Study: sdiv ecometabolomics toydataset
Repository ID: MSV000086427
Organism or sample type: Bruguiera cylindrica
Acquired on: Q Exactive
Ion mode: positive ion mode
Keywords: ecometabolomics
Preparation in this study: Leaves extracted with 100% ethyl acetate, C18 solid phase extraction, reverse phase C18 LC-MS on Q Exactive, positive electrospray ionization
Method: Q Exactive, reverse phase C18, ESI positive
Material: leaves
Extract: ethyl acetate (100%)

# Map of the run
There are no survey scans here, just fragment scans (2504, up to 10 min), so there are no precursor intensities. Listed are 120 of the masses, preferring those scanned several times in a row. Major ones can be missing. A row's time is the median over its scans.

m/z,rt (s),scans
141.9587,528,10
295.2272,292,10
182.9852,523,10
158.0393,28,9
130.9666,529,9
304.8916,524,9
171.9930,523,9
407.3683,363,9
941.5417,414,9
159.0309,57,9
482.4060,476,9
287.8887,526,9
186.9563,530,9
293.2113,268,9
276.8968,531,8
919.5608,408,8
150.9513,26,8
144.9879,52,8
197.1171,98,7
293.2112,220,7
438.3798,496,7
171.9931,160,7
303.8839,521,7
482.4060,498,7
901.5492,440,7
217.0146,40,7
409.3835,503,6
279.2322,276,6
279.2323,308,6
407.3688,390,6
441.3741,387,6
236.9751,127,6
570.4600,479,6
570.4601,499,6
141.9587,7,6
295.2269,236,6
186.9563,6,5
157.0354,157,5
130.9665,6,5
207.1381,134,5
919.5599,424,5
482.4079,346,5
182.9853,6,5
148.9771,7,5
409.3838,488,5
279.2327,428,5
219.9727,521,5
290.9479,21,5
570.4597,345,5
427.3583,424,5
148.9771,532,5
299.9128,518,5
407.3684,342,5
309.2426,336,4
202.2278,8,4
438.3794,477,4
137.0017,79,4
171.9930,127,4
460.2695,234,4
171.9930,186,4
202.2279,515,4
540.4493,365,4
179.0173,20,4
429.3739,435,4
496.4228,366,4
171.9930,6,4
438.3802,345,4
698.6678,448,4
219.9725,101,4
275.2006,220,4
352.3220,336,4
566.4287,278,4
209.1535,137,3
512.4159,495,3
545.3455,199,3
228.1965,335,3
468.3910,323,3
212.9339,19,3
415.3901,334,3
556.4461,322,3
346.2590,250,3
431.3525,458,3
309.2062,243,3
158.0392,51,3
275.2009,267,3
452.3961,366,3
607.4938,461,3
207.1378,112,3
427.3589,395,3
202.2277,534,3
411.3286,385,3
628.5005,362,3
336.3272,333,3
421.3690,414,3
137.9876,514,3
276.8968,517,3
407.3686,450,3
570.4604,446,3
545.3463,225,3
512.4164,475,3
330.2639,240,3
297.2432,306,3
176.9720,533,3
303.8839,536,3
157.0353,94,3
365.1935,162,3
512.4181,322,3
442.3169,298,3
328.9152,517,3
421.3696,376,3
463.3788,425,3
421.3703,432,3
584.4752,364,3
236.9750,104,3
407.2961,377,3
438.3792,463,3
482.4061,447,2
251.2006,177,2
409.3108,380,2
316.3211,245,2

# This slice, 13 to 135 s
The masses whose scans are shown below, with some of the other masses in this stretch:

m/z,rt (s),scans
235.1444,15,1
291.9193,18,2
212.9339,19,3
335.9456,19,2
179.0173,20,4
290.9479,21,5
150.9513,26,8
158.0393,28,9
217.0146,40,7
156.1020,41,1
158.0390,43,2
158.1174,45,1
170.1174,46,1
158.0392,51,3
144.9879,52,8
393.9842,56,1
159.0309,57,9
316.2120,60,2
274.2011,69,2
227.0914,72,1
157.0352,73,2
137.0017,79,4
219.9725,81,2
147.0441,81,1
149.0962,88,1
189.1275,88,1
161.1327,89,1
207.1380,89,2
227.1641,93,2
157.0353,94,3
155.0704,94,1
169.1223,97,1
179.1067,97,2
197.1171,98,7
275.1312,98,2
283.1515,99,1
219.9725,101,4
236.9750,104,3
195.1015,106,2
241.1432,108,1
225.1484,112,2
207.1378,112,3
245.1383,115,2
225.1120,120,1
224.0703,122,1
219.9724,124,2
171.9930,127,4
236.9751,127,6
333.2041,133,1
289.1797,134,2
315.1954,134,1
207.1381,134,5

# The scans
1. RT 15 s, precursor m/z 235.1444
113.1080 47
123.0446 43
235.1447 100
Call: Likely formula C13H18N2O2 ([M+H]+, ion C13H19N2O2+). Estimated probability 0.90.
Structure candidates for C13H18N2O2 [M+H]+, most likely first: Oc1ccc(CN2CC3CNCC3C2)c(O)c1 (0.24) | Oc1ccc(CN2CC3CNCC3C2)cc1O (0.13) | something else (0.63)

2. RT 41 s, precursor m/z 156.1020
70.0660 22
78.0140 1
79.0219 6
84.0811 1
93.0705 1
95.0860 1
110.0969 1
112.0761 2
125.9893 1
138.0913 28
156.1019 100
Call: [M+H]+ of C8H13NO2; best candidate, uncertain: 7-hydroxy-2,3,6,7,8,8a-hexahydro-1H-indolizin-5-one, O=C1CC(O)CC2CCCN12. Estimated probability 0.59.
Structure candidates for C8H13NO2 [M+H]+, most likely first: 7-hydroxy-2,3,6,7,8,8a-hexahydro-1H-indolizin-5-one, O=C1CC(O)CC2CCCN12 (0.59) | 2-hydroxy-2,5,6,7,8,8a-hexahydro-1H-indolizin-3-one, O=C1C(O)CC2CCCCN12 (0.03) | something else (0.38)

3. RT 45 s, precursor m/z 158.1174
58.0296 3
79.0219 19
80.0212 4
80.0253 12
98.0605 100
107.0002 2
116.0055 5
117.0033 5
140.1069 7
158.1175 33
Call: Likely formula C8H15NO2 ([M+H]+, ion C8H16NO2+). Estimated probability 0.93.

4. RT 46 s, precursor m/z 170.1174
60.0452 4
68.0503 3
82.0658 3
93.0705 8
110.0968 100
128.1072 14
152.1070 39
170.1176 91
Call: Likely formula C9H15NO2 ([M+H]+, ion C9H16NO2+). Estimated probability 0.97.
Structure candidates for C9H15NO2 [M+H]+, most likely first: aceclidine, CC(=O)OC1CN2CCC1CC2 (0.48) | something else (0.52)

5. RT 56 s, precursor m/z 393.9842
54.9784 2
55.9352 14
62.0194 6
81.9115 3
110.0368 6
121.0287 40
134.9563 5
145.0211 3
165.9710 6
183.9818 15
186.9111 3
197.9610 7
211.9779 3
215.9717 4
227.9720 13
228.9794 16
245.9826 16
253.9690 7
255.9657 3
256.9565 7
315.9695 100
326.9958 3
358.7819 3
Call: Likely inorganic or metal-containing ion. Estimated probability 0.80.

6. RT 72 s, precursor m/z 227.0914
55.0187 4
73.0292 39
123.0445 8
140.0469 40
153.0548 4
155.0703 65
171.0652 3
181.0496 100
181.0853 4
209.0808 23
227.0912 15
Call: [M+H]+ of C11H14O5, probably COc1cc(C(=O)CCO)cc(OC)c1O. Estimated probability 0.73. Likely class: Organooxygen compounds.
Structure candidates for C11H14O5 [M+H]+, most likely first: COc1cc(C(=O)CCO)cc(OC)c1O (0.73) | something else (0.27)

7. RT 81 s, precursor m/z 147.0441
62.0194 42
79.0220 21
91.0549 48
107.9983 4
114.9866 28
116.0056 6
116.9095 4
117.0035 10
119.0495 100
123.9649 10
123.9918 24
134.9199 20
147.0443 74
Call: Ion formula C9H7O2+; adduct and structure open. Estimated probability 0.99.

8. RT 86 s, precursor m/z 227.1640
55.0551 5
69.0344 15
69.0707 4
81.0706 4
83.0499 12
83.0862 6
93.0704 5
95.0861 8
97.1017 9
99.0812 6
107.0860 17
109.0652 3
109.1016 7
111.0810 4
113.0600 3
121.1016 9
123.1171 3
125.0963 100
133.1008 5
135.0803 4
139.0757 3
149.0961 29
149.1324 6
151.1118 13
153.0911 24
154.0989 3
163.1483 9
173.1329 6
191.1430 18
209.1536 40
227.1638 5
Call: Likely formula C13H22O3 ([M+H]+, ion C13H23O3+). Estimated probability 0.98.

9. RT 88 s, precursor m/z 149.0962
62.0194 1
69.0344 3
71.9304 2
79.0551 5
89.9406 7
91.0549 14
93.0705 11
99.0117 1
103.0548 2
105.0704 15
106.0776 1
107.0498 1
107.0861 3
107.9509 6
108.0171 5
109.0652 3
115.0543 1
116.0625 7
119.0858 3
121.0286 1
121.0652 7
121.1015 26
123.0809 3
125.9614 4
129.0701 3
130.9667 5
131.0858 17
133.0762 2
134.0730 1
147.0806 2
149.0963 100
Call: Ion formula C10H13O+; adduct and structure open. Estimated probability 1.00.

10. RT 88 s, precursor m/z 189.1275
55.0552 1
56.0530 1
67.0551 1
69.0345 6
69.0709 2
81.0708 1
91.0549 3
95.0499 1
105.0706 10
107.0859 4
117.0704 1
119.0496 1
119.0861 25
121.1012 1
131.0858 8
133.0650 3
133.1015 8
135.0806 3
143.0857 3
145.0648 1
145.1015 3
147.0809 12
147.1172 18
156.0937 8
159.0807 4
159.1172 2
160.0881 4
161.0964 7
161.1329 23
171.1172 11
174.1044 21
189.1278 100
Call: Fragments: 161.1329 C12H17+, 147.1172 C11H15+, 119.0861 C9H11+. Ion formula C13H17O+; adduct and structure open. Estimated probability 0.99.

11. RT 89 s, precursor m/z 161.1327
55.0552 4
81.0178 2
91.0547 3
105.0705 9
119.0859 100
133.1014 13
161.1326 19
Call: Ion formula C12H17+; adduct and structure open. Estimated probability 1.00.

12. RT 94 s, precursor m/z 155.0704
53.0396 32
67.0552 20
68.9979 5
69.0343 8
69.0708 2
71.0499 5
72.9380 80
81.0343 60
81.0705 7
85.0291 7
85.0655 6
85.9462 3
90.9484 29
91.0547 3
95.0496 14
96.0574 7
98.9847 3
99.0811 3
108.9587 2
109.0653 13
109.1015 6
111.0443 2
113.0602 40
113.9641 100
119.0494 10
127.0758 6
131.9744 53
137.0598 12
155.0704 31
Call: Ion formula C8H11O3+; adduct and structure open. Much of the strong signal is not assigned to this ion.

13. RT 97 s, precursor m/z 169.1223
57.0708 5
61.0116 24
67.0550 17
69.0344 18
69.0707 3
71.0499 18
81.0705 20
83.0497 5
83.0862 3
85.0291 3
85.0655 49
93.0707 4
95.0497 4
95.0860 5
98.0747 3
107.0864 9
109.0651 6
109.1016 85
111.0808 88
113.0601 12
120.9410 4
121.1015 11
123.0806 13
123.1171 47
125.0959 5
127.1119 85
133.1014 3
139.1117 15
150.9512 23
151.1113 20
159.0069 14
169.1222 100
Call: Ion formula C10H17O2+; adduct and structure open. Estimated probability 1.00.

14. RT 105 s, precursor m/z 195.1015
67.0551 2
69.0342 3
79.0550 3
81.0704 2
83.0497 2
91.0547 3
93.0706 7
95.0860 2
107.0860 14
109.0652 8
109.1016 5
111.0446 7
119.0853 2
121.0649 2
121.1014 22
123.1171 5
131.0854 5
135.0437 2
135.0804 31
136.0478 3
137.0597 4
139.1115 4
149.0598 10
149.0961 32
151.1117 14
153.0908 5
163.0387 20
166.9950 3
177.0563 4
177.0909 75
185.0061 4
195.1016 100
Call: Peaks explained: 177.0909 C11H13O2+, 149.0961 C10H13O+. Likely formula C11H14O3 ([M+H]+, ion C11H15O3+). Estimated probability 0.91.
Structure candidates for C11H14O3 [M+H]+, most likely first: Dehydrololiolide, (R)-, CC1(C)CC(=O)CC2(C)OC(=O)C=C12 (0.27) | something else (0.73)

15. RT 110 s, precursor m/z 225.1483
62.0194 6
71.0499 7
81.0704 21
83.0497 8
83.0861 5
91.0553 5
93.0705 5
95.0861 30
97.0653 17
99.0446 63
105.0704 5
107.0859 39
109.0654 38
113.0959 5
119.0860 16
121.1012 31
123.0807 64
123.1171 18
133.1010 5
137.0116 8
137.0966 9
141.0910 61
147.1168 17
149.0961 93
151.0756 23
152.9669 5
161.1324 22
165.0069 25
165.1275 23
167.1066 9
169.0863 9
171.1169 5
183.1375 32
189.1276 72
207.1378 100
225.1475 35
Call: Likely formula C13H20O3 ([M+H]+, ion C13H21O3+). Estimated probability 0.85.

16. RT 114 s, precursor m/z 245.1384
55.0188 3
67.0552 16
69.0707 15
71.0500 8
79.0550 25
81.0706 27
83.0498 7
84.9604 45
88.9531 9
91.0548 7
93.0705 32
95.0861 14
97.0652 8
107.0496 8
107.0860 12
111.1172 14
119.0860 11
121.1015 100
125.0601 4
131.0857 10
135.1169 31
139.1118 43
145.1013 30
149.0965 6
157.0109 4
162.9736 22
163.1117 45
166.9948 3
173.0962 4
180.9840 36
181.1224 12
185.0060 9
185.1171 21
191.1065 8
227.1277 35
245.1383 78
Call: Fragments: 227.1277 C12H19O4+, 163.1117 C11H15O+, 145.1013 C11H13+, 139.1118 C9H15O+, 135.1169 C10H15+, 93.0705 C7H9+. Likely formula C12H20O5 ([M+H]+, ion C12H21O5+). Estimated probability 0.91.
Structure candidates for C12H20O5 [M+H]+, most likely first: Pandangolide 1a, CC1CCCCCC(O)C(=O)C(O)CC(=O)O1 (0.09) | 6-[5-(carboxymethyl)oxolan-2-yl]hexanoic acid, O=C(O)CCCCCC1CCC(CC(=O)O)O1 (0.05) | O=C(O)CCCCCCCC1OC(=O)CC1O (0.03) | something else (0.83)

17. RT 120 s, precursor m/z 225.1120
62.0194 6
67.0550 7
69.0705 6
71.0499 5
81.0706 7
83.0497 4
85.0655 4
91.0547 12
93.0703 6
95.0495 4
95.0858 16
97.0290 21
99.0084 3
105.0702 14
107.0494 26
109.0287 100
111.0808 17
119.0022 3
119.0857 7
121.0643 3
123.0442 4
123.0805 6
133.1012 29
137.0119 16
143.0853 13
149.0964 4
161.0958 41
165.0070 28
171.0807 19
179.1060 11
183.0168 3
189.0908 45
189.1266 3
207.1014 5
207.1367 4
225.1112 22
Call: Fragments: 189.0908 C12H13O2+, 161.0958 C11H13O+, 133.1012 C10H13+, 109.0287 C6H5O2+, 107.0494 C7H7O+, 97.0290 C5H5O2+. Likely formula C12H16O4 ([M+H]+, ion C12H17O4+). Estimated probability 0.86.
Structure candidates for C12H16O4 [M+H]+, most likely first: 7-(2,5-dioxocyclopent-3-en-1-yl)heptanoic acid, O=C(O)CCCCCCC1C(=O)C=CC1=O (0.21) | something else (0.79)

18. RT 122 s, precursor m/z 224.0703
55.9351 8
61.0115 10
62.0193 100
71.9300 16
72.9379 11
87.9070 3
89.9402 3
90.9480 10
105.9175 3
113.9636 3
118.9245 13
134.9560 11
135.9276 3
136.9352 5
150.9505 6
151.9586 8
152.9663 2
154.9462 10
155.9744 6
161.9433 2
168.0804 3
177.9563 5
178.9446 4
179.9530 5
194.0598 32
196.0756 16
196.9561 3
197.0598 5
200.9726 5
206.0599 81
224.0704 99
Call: Neutral losses: H2O to 206.0599, CO to 196.0756, CH2O to 194.0598.

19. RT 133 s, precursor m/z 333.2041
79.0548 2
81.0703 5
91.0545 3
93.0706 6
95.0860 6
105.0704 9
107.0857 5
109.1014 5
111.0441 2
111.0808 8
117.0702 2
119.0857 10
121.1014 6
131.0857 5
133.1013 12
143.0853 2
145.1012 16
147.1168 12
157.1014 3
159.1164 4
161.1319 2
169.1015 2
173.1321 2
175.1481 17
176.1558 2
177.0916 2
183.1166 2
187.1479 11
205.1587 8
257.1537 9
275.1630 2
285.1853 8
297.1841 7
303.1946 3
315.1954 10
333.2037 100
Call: Assigned ions: 175.1481 C13H19+, 147.1168 C11H15+, 145.1012 C11H13+, 133.1013 C10H13+. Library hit: Andrographolide; C20H30O5; [M+H-H2O]+; C=C1CCC2C(C)(CO)C(O)CCC2(C)C1CC=C1C(=O)OCC1O.

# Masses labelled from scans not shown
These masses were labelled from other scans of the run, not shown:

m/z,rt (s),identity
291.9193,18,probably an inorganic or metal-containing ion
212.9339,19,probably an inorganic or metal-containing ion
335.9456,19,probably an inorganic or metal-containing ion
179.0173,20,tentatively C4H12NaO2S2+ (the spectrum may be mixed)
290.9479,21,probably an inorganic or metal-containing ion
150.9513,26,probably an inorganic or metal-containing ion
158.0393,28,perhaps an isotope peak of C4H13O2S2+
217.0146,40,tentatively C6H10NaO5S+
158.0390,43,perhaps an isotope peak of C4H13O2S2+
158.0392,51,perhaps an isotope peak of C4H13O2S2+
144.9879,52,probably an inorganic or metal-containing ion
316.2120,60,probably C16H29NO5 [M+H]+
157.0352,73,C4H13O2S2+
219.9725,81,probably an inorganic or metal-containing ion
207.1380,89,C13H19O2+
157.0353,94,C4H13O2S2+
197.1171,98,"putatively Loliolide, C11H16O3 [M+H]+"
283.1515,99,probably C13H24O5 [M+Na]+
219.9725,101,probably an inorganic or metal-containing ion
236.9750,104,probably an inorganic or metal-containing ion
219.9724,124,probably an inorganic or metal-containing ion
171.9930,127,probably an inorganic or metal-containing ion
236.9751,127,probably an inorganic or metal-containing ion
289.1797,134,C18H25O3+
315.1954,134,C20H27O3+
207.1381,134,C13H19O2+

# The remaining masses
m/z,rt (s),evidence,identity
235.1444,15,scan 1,probably C13H18N2O2 [M+H]+
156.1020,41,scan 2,"tentatively 7-hydroxy-2,3,6,7,8,8a-hexahydro-1H-indolizin-5-one, C8H13NO2 [M+H]+"
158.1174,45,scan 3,probably C8H15NO2 [M+H]+
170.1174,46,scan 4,probably C9H15NO2 [M+H]+
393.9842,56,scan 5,probably an inorganic or metal-containing ion
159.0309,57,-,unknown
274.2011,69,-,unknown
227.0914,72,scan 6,"likely COc1cc(C(=O)CCO)cc(OC)c1O, C11H14O5 [M+H]+"
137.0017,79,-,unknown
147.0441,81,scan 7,C9H7O2+
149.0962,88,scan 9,C10H13O+
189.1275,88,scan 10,C13H17O+
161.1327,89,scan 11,C12H17+
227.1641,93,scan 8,probably C13H22O3 [M+H]+
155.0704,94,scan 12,probably C8H11O3+ (the spectrum may be mixed)
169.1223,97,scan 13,C10H17O2+
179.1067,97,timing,probably [M+H-H2O]+ of the molecule that gives 197.1171 (putatively Loliolide)
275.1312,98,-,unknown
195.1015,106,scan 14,probably C11H14O3 [M+H]+
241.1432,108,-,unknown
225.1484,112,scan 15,probably C13H20O3 [M+H]+
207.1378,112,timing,probably [M+H-H2O]+ of the molecule that gives 225.1484 (C13H20O3)
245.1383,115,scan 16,probably C12H20O5 [M+H]+
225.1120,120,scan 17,probably C12H16O4 [M+H]+
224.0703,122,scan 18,unknown
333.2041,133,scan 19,"putatively Andrographolide, C20H30O5 [M+H-H2O]+"

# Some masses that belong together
- At 98 s, 2 masses probably come from one molecule, putatively Loliolide (C11H16O3): 197.1171 [M+H]+ and 179.1067 [M+H-H2O]+.
- At 112 s, 2 masses probably come from one molecule, C13H20O3: 225.1484 [M+H]+ and 207.1378 [M+H-H2O]+.